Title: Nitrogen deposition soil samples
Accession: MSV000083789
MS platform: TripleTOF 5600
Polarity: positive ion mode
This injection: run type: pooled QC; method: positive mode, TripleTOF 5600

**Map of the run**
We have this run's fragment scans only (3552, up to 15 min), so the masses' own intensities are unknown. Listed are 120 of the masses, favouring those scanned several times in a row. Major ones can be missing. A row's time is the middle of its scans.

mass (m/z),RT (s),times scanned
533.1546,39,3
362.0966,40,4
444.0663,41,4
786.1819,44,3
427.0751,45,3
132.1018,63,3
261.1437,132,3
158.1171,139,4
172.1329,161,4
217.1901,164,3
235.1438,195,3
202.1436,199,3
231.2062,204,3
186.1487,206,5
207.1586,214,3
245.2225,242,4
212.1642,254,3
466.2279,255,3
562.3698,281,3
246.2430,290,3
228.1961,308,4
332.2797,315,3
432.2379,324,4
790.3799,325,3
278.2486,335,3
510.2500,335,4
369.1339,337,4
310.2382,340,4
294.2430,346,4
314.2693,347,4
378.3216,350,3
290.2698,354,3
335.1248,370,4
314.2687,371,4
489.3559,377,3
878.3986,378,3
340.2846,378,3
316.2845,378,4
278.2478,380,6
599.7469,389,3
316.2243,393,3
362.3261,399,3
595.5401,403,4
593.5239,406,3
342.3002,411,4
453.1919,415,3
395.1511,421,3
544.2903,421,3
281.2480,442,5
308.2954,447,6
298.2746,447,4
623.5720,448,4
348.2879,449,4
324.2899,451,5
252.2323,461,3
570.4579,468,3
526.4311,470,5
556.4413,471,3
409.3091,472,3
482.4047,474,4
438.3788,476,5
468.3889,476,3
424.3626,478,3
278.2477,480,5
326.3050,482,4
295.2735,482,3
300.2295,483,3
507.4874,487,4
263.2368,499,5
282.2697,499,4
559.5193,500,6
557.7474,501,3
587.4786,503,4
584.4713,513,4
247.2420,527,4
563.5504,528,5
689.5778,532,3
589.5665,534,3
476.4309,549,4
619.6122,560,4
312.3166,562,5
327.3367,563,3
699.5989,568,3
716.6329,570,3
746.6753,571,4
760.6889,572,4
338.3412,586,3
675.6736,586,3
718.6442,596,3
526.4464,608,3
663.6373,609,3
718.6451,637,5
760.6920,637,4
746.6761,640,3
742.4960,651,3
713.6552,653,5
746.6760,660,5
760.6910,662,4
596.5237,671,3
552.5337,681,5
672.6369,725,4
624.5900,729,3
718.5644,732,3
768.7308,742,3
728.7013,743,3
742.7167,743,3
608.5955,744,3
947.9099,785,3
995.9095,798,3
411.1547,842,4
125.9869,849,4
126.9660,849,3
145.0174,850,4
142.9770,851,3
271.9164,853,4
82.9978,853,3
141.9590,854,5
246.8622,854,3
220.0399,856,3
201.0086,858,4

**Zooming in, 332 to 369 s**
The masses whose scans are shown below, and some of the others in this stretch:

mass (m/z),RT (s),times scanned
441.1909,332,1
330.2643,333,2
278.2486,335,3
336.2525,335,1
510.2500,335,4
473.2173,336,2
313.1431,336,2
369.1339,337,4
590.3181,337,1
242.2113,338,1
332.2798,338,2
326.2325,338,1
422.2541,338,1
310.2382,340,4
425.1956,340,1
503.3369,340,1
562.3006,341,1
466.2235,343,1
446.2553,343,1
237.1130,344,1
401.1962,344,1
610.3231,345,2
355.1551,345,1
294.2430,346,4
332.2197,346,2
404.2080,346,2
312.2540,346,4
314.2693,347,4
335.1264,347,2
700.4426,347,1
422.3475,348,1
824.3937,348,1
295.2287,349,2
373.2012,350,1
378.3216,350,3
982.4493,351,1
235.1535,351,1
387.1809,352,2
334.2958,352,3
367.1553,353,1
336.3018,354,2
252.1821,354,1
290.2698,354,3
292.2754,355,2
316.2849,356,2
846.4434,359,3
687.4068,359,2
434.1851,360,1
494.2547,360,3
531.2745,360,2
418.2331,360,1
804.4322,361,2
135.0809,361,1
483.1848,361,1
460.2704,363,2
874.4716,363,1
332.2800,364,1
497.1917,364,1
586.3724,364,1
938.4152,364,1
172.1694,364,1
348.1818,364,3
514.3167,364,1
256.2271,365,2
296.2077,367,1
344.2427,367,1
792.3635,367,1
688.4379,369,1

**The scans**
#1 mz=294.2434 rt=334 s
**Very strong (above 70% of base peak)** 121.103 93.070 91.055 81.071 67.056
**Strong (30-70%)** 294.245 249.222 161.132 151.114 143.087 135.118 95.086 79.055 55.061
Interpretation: A weak lead: FA 18:3;O amide, C18H31NO2, [M+H]+.
Peak assignments: 67.056 C5H7+; 79.055 C6H7+; 81.071 C6H9+; 91.055 C7H7+; 93.070 C7H9+; 95.086 C7H11+ (C11H21NO2 lost); 135.118 C10H15+ (C8H17NO2 lost); 161.132 C12H17+ (C6H15NO2 lost); 249.222 C17H29O+ (CH3NO lost); 294.245 precursor

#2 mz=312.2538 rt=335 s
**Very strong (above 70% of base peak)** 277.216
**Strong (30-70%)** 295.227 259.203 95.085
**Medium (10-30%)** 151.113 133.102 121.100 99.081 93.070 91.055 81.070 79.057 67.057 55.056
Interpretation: Composition C18H34NO3+; not identified further.
Peak assignments: 81.070 C6H9+; 91.055 C7H7+; 93.070 C7H9+; 95.085 C7H11+; 99.081 C6H11O+; 121.100 C9H13+ (C9H21NO3 lost); 133.102 C10H13+; 151.113 C10H15O+ (C8H19NO2 lost); 277.216 C18H29O2+ (H2O + NH3 lost); 295.227 C18H31O3+ (NH3 lost)

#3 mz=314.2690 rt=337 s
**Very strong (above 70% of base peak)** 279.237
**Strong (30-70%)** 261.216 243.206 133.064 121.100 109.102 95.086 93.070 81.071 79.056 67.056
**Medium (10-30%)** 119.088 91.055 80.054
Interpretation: Composition C18H36NO3+; not identified further. A better scan would help confirm this. Much of the strong signal is not assigned to this ion.

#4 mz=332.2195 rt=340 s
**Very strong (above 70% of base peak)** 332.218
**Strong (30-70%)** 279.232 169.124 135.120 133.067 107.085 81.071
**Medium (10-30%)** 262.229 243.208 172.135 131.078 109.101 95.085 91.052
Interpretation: Best ion formula, uncertain: C18H31NNaO3+. Another ion of the same compound would help confirm this.
Peak assignments: 81.071 C6H9+; 95.085 C7H11+; 107.085 C8H11+; 109.101 C8H13+; 172.135 C9H18NO2+ (C9H13NaO lost); 279.232 C18H31O2+ (NNaO lost); 332.218 precursor

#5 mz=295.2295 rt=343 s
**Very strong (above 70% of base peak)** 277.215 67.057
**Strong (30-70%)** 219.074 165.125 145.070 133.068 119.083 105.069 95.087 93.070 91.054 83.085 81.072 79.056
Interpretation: Fragments with one fitting formula: 83.085 C6H11+, 79.056 C6H7+.

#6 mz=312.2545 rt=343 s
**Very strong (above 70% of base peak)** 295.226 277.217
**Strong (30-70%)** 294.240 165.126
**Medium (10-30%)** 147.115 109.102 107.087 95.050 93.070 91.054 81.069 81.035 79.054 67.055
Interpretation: Likely formula C18H30O3 ([M+NH4]+, ion C18H34NO3+).
Candidates for C18H30O3 [M+NH4]+, with the chance of each: 0.42 8-(5-hexylfuran-2-yl)octanoic acid, CCCCCCc1ccc(CCCCCCCC(=O)O)o1; 0.04 5-pentyl-2-furannonanoic acid, CCCCCc1ccc(CCCCCCCCC(=O)O)o1; 0.54 none of these
Peak assignments: 67.055 C5H7+; 79.054 C6H7+; 81.035 C5H5O+; 81.069 C6H9+; 91.054 C7H7+; 93.070 C7H9+; 95.050 C6H7O+; 107.087 C8H11+; 109.102 C8H13+; 277.217 C18H29O2+ (H2O + NH3 lost); 295.226 C18H31O3+ (NH3 lost)

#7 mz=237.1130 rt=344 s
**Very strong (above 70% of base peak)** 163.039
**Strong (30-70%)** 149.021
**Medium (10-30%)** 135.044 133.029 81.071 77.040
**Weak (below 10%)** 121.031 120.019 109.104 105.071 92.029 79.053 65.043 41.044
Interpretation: Likely formula C13H16O4 ([M+H]+, ion C13H17O4+). Likely class: Benzene and substituted derivatives.
Candidates for C13H16O4 [M+H]+, with the chance of each: 0.34 Butyl methyl phthalate, CCCCOC(=O)c1ccccc1C(=O)OC; 0.66 none of these
Peak assignments: 77.040 C6H5+ (C7H12O4 lost); 81.071 C6H9+ (C7H8O4 lost); 133.029 C8H5O2+ (C5H12O2 lost); 135.044 C8H7O2+ (C5H10O2 lost); 163.039 C9H7O3+ (C4H10O lost)

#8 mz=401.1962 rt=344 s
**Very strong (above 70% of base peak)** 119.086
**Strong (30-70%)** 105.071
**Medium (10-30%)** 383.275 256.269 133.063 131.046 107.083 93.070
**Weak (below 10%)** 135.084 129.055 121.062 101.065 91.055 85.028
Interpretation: Composition C23H29O6+; not identified further.
Peak assignments: 85.028 C4H5O2+; 91.055 C7H7+; 93.070 C7H9+; 105.071 C8H9+; 119.086 C9H11+; 129.055 C6H9O3+

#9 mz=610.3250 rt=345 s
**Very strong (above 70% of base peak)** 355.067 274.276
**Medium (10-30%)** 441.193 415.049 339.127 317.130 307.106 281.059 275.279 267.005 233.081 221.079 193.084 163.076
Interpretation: Likely siloxane background ion. A better scan would help confirm this.

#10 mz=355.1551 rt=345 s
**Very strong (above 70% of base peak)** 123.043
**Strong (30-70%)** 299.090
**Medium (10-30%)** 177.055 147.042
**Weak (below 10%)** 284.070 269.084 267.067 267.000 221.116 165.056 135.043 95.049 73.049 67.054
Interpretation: Likely formula C21H22O5 ([M+H]+, ion C21H23O5+).
Candidates for C21H22O5 [M+H]+, with the chance of each: 0.09 Dehydroglyasperin C, COc1c2c(cc(O)c1CC=C(C)C)OCC(c1ccc(O)cc1O)=C2; 0.08 Edudiol, COc1c(CC=C(C)C)c(O)cc2c1C1Oc3cc(O)ccc3C1CO2; 0.04 COc1c2c(cc3c1C1Oc4cc(O)ccc4C1CO3)OC(C)(C)CC2 (in silico); 0.79 none of these
Peak assignments: 67.054 C5H7+; 95.049 C6H7O+; 123.043 C7H7O2+; 165.056 C9H9O3+ (C12H14O2 lost); 177.055 C10H9O3+ (C11H14O2 lost); 221.116 C13H17O3+ (C8H6O2 lost); 267.067 C16H11O4+ (C5H12O lost); 299.090 C17H15O5+ (C4H8 lost)

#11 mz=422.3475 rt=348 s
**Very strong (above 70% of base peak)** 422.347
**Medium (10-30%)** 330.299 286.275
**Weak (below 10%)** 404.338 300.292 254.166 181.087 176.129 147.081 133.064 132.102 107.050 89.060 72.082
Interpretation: Likely formula C22H48NO6 ([M]+, ion C22H48NO6+).
Candidates for C22H48NO6 [M]+, with the chance of each: 0.09 CCCCCCCCCCCC[N+](CCOCCO)(CC(O)CO)CC(O)CO (in silico); 0.03 CCCCCCCCCCCC[N+](CCOCO)(CCOCO)CCOCCO (in silico); 0.88 none of these
Peak assignments: 72.082 C4H10N+; 107.050 C7H7O+; 132.102 C6H14NO2+; 133.064 C9H9O+; 147.081 C10H11O+; 176.129 C8H18NO3+; 181.087 C10H13O3+; 286.275 C17H36NO2+ (C5H12O4 lost); 300.292 C18H38NO2+ (C4H10O4 lost); 330.299 C19H40NO3+ (C3H8O3 lost); 404.338 C22H46NO5+ (H2O lost); 422.347 precursor

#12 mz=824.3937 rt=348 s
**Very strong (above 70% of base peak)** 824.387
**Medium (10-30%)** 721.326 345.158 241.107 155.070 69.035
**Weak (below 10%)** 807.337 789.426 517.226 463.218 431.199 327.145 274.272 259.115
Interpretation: Fragments with one fitting formula: 69.035 C4H5O+.

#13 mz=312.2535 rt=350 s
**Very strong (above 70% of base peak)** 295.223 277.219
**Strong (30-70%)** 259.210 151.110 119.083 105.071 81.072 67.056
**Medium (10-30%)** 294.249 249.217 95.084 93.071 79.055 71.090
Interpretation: Composition C18H34NO3+; not identified further. A better scan would help confirm this.

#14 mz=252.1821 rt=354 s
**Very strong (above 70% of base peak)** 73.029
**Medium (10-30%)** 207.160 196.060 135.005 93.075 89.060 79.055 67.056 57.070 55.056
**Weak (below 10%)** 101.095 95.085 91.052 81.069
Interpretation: [M+NH4]+ of C11H22O5; a weak lead is 2-[2-(2-butoxyethoxy)ethoxy]ethyl formate, CCCCOCCOCCOCCOC=O or something close to it. Likely class: Carboxylic acids and derivatives.
Candidates for C11H22O5 [M+NH4]+, with the chance of each: 0.38 2-[2-(2-butoxyethoxy)ethoxy]ethyl formate, CCCCOCCOCCOCCOC=O; 0.62 none of these
Peak assignments: 57.070 C4H9+ (C7H17NO5 lost); 67.056 C5H7+; 73.029 C3H5O2+; 79.055 C6H7+; 81.069 C6H9+; 89.060 C4H9O2+ (C7H17NO3 lost); 95.085 C7H11+; 101.095 C6H13O+ (C5H13NO4 lost); 207.160 C10H23O4+ (CH3NO lost)

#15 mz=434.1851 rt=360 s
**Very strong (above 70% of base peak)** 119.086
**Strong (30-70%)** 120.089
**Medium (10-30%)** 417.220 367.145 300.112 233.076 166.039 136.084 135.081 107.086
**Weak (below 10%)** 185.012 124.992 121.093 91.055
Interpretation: Fragments with one fitting formula: 119.086 C9H11+, 107.086 C8H11+, 91.055 C7H7+.

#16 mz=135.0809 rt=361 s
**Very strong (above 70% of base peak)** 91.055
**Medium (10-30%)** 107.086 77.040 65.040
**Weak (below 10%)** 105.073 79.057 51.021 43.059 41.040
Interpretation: Likely formula C9H10O ([M+H]+, ion C9H11O+). Likely class: Benzene and substituted derivatives.
Candidates for C9H10O [M+H]+, with the chance of each: 0.10 3,4-Dimethylbenzaldehyde, Cc1ccc(C=O)cc1C; 0.10 2,4-Dimethylbenzaldehyde, Cc1ccc(C=O)c(C)c1; 0.80 none of these
Peak assignments: 77.040 C6H5+ (C3H6O lost); 91.055 C7H7+ (C2H4O lost); 107.086 C8H11+ (CO lost)

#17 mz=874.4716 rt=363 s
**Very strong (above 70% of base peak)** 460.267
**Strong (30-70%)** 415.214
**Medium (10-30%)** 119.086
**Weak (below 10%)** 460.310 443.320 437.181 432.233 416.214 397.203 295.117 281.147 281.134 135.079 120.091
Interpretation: Likely formula C25H32O6 ([2M+NH4]+, ion C50H68NO12+). Another ion of the same compound would help confirm this.
Peak assignments: 119.086 C9H11+; 416.214 C16H34NO11+

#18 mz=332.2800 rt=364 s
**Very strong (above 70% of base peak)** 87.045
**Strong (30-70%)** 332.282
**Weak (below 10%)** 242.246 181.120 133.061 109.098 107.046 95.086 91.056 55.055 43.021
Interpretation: Best ion formula, uncertain: C18H38NO4+. This spectrum alone may not be enough to confirm it.
Peak assignments: 87.045 C4H7O2+; 95.086 C7H11+; 242.246 C15H32NO+ (C3H6O3 lost); 332.282 precursor

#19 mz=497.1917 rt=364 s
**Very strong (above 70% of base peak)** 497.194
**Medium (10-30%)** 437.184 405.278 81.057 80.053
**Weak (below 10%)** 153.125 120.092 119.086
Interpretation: Composition C29H30NaO6+; not identified further. Another ion of the same compound would help confirm this.

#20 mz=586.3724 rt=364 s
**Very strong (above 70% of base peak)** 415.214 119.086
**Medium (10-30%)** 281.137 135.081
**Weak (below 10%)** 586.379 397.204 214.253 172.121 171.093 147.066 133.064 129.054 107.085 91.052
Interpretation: Ranked ion formulas (unconfirmed): C34H52NO7+ 0.47. Fragments with one fitting formula: 119.086 C9H11+.

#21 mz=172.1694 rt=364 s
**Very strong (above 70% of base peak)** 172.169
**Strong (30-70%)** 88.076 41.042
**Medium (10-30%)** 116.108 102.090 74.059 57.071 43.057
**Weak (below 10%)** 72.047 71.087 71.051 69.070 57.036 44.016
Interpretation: Likely formula C10H21NO ([M+H]+, ion C10H22NO+).
Candidates for C10H21NO [M+H]+, with the chance of each: 0.49 Decanamide, CCCCCCCCCC(N)=O; 0.51 none of these
Peak assignments: 57.071 C4H9+ (C6H13NO lost); 69.070 C5H9+ (C5H13NO lost); 71.051 C4H7O+ (C6H15N lost); 71.087 C5H11+ (C5H11NO lost); 74.059 C3H8NO+ (C7H14 lost); 88.076 C4H10NO+ (C6H12 lost); 102.090 C5H12NO+ (C5H10 lost); 116.108 C6H14NO+ (C4H8 lost); 172.169 precursor

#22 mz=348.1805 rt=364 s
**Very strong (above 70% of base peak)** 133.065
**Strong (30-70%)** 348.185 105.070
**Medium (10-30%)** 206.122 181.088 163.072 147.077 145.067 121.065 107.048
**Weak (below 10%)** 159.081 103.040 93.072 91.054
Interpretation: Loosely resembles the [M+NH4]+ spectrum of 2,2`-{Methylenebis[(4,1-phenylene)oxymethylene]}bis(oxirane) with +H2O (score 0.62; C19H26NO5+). Fragments with one fitting formula: 105.070 C8H9+.

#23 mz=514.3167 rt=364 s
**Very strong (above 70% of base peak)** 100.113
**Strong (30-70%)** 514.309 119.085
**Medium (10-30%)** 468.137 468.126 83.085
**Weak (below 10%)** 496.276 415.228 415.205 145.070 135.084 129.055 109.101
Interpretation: Best ion formula, uncertain: C30H44NO6+.
Peak assignments: 83.085 C6H11+; 100.113 C6H14N+; 109.101 C8H13+; 119.085 C9H11+; 415.228 C28H31O3+

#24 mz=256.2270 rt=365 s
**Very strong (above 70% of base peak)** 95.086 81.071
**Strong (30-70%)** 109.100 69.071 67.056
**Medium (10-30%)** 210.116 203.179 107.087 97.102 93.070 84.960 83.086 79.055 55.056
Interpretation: Composition C15H30NO2+; not identified further.
Peak assignments: 67.056 C5H7+ (C10H23NO2 lost); 69.071 C5H9+ (C10H21NO2 lost); 79.055 C6H7+; 81.071 C6H9+ (C9H21NO2 lost); 83.086 C6H11+ (C9H19NO2 lost); 93.070 C7H9+; 95.086 C7H11+ (C8H19NO2 lost); 97.102 C7H13+ (C8H17NO2 lost); 107.087 C8H11+; 109.100 C8H13+ (C7H17NO2 lost); 203.179 C15H23+ (2 H2O + NH3 lost)

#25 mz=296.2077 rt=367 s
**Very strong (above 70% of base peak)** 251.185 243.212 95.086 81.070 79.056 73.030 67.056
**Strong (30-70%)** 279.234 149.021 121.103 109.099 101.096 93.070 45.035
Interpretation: Losses from the precursor: CH3NO to 251.185. Fragments with one fitting formula: 121.103 C9H13+, 95.086 C7H11+.

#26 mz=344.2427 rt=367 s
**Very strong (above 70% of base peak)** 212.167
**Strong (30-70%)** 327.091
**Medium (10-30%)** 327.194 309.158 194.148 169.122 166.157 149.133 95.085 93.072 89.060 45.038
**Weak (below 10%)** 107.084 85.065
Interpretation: Best ion formula, uncertain: C18H34NO5+.
Peak assignments: 85.065 C5H9O+; 95.085 C7H11+; 149.133 C11H17+ (C7H17NO5 lost); 169.122 C10H17O2+ (C8H17NO3 lost); 212.167 C12H22NO2+ (C6H12O3 lost)

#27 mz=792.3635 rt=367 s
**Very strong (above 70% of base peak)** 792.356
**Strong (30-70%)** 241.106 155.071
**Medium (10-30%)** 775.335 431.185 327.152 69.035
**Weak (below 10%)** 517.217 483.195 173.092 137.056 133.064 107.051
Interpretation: Losses from the precursor: NH3 to 775.335. Fragments with one fitting formula: 69.035 C4H5O+.

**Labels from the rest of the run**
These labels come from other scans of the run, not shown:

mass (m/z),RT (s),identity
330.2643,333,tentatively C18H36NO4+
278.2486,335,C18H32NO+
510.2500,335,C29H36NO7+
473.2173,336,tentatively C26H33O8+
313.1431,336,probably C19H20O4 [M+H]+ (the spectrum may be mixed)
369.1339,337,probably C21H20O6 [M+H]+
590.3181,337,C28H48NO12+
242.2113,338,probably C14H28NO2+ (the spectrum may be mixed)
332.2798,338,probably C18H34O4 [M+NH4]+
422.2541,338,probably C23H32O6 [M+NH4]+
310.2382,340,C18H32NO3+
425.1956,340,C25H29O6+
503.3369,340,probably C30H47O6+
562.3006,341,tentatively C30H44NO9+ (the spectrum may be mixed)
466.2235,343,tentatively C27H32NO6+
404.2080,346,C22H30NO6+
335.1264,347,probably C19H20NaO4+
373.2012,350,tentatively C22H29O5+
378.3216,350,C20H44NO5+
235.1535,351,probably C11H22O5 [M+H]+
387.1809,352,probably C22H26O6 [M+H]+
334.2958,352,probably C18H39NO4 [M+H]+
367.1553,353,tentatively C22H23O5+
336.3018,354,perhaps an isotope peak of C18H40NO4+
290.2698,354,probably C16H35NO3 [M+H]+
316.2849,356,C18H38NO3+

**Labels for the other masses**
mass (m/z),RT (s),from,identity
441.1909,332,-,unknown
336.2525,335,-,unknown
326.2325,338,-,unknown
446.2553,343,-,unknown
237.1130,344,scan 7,probably C13H16O4 [M+H]+
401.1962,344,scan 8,C23H29O6+
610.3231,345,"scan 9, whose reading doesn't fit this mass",unknown
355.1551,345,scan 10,probably C21H22O5 [M+H]+
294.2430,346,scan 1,"tentatively FA 18:3;O amide, C18H31NO2 [M+H]+"
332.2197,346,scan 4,tentatively C18H31NNaO3+
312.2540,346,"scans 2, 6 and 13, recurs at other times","probably C18H30O3 [M+NH4]+ (perhaps background, or a peak's tail)"
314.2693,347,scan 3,probably C18H36NO3+ (the spectrum may be mixed)
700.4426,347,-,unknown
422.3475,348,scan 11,probably C22H48NO6 [M]+
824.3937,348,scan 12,unknown
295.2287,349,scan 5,unknown
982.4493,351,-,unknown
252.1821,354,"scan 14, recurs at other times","tentatively 2-[2-(2-butoxyethoxy)ethoxy]ethyl formate or an isomer, C11H22O5 [M+NH4]+, usually a lab contaminant (perhaps background, or a peak's tail)"
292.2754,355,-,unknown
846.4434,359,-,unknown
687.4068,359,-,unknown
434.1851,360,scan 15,unknown
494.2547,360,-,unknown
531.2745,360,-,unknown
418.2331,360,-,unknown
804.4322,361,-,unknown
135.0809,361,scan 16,probably C9H10O [M+H]+
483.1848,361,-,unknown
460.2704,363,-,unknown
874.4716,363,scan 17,probably C25H32O6 [2M+NH4]+
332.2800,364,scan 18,tentatively C18H38NO4+
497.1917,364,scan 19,probably C29H30NaO6+
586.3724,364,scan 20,unknown
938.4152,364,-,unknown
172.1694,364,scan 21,probably C10H21NO [M+H]+
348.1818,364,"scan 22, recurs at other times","unknown (perhaps background, or a peak's tail)"
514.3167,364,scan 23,tentatively C30H44NO6+
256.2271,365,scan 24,C15H30NO2+
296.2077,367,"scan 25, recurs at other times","unknown (perhaps background, or a peak's tail)"
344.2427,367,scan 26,tentatively C18H34NO5+
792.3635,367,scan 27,unknown
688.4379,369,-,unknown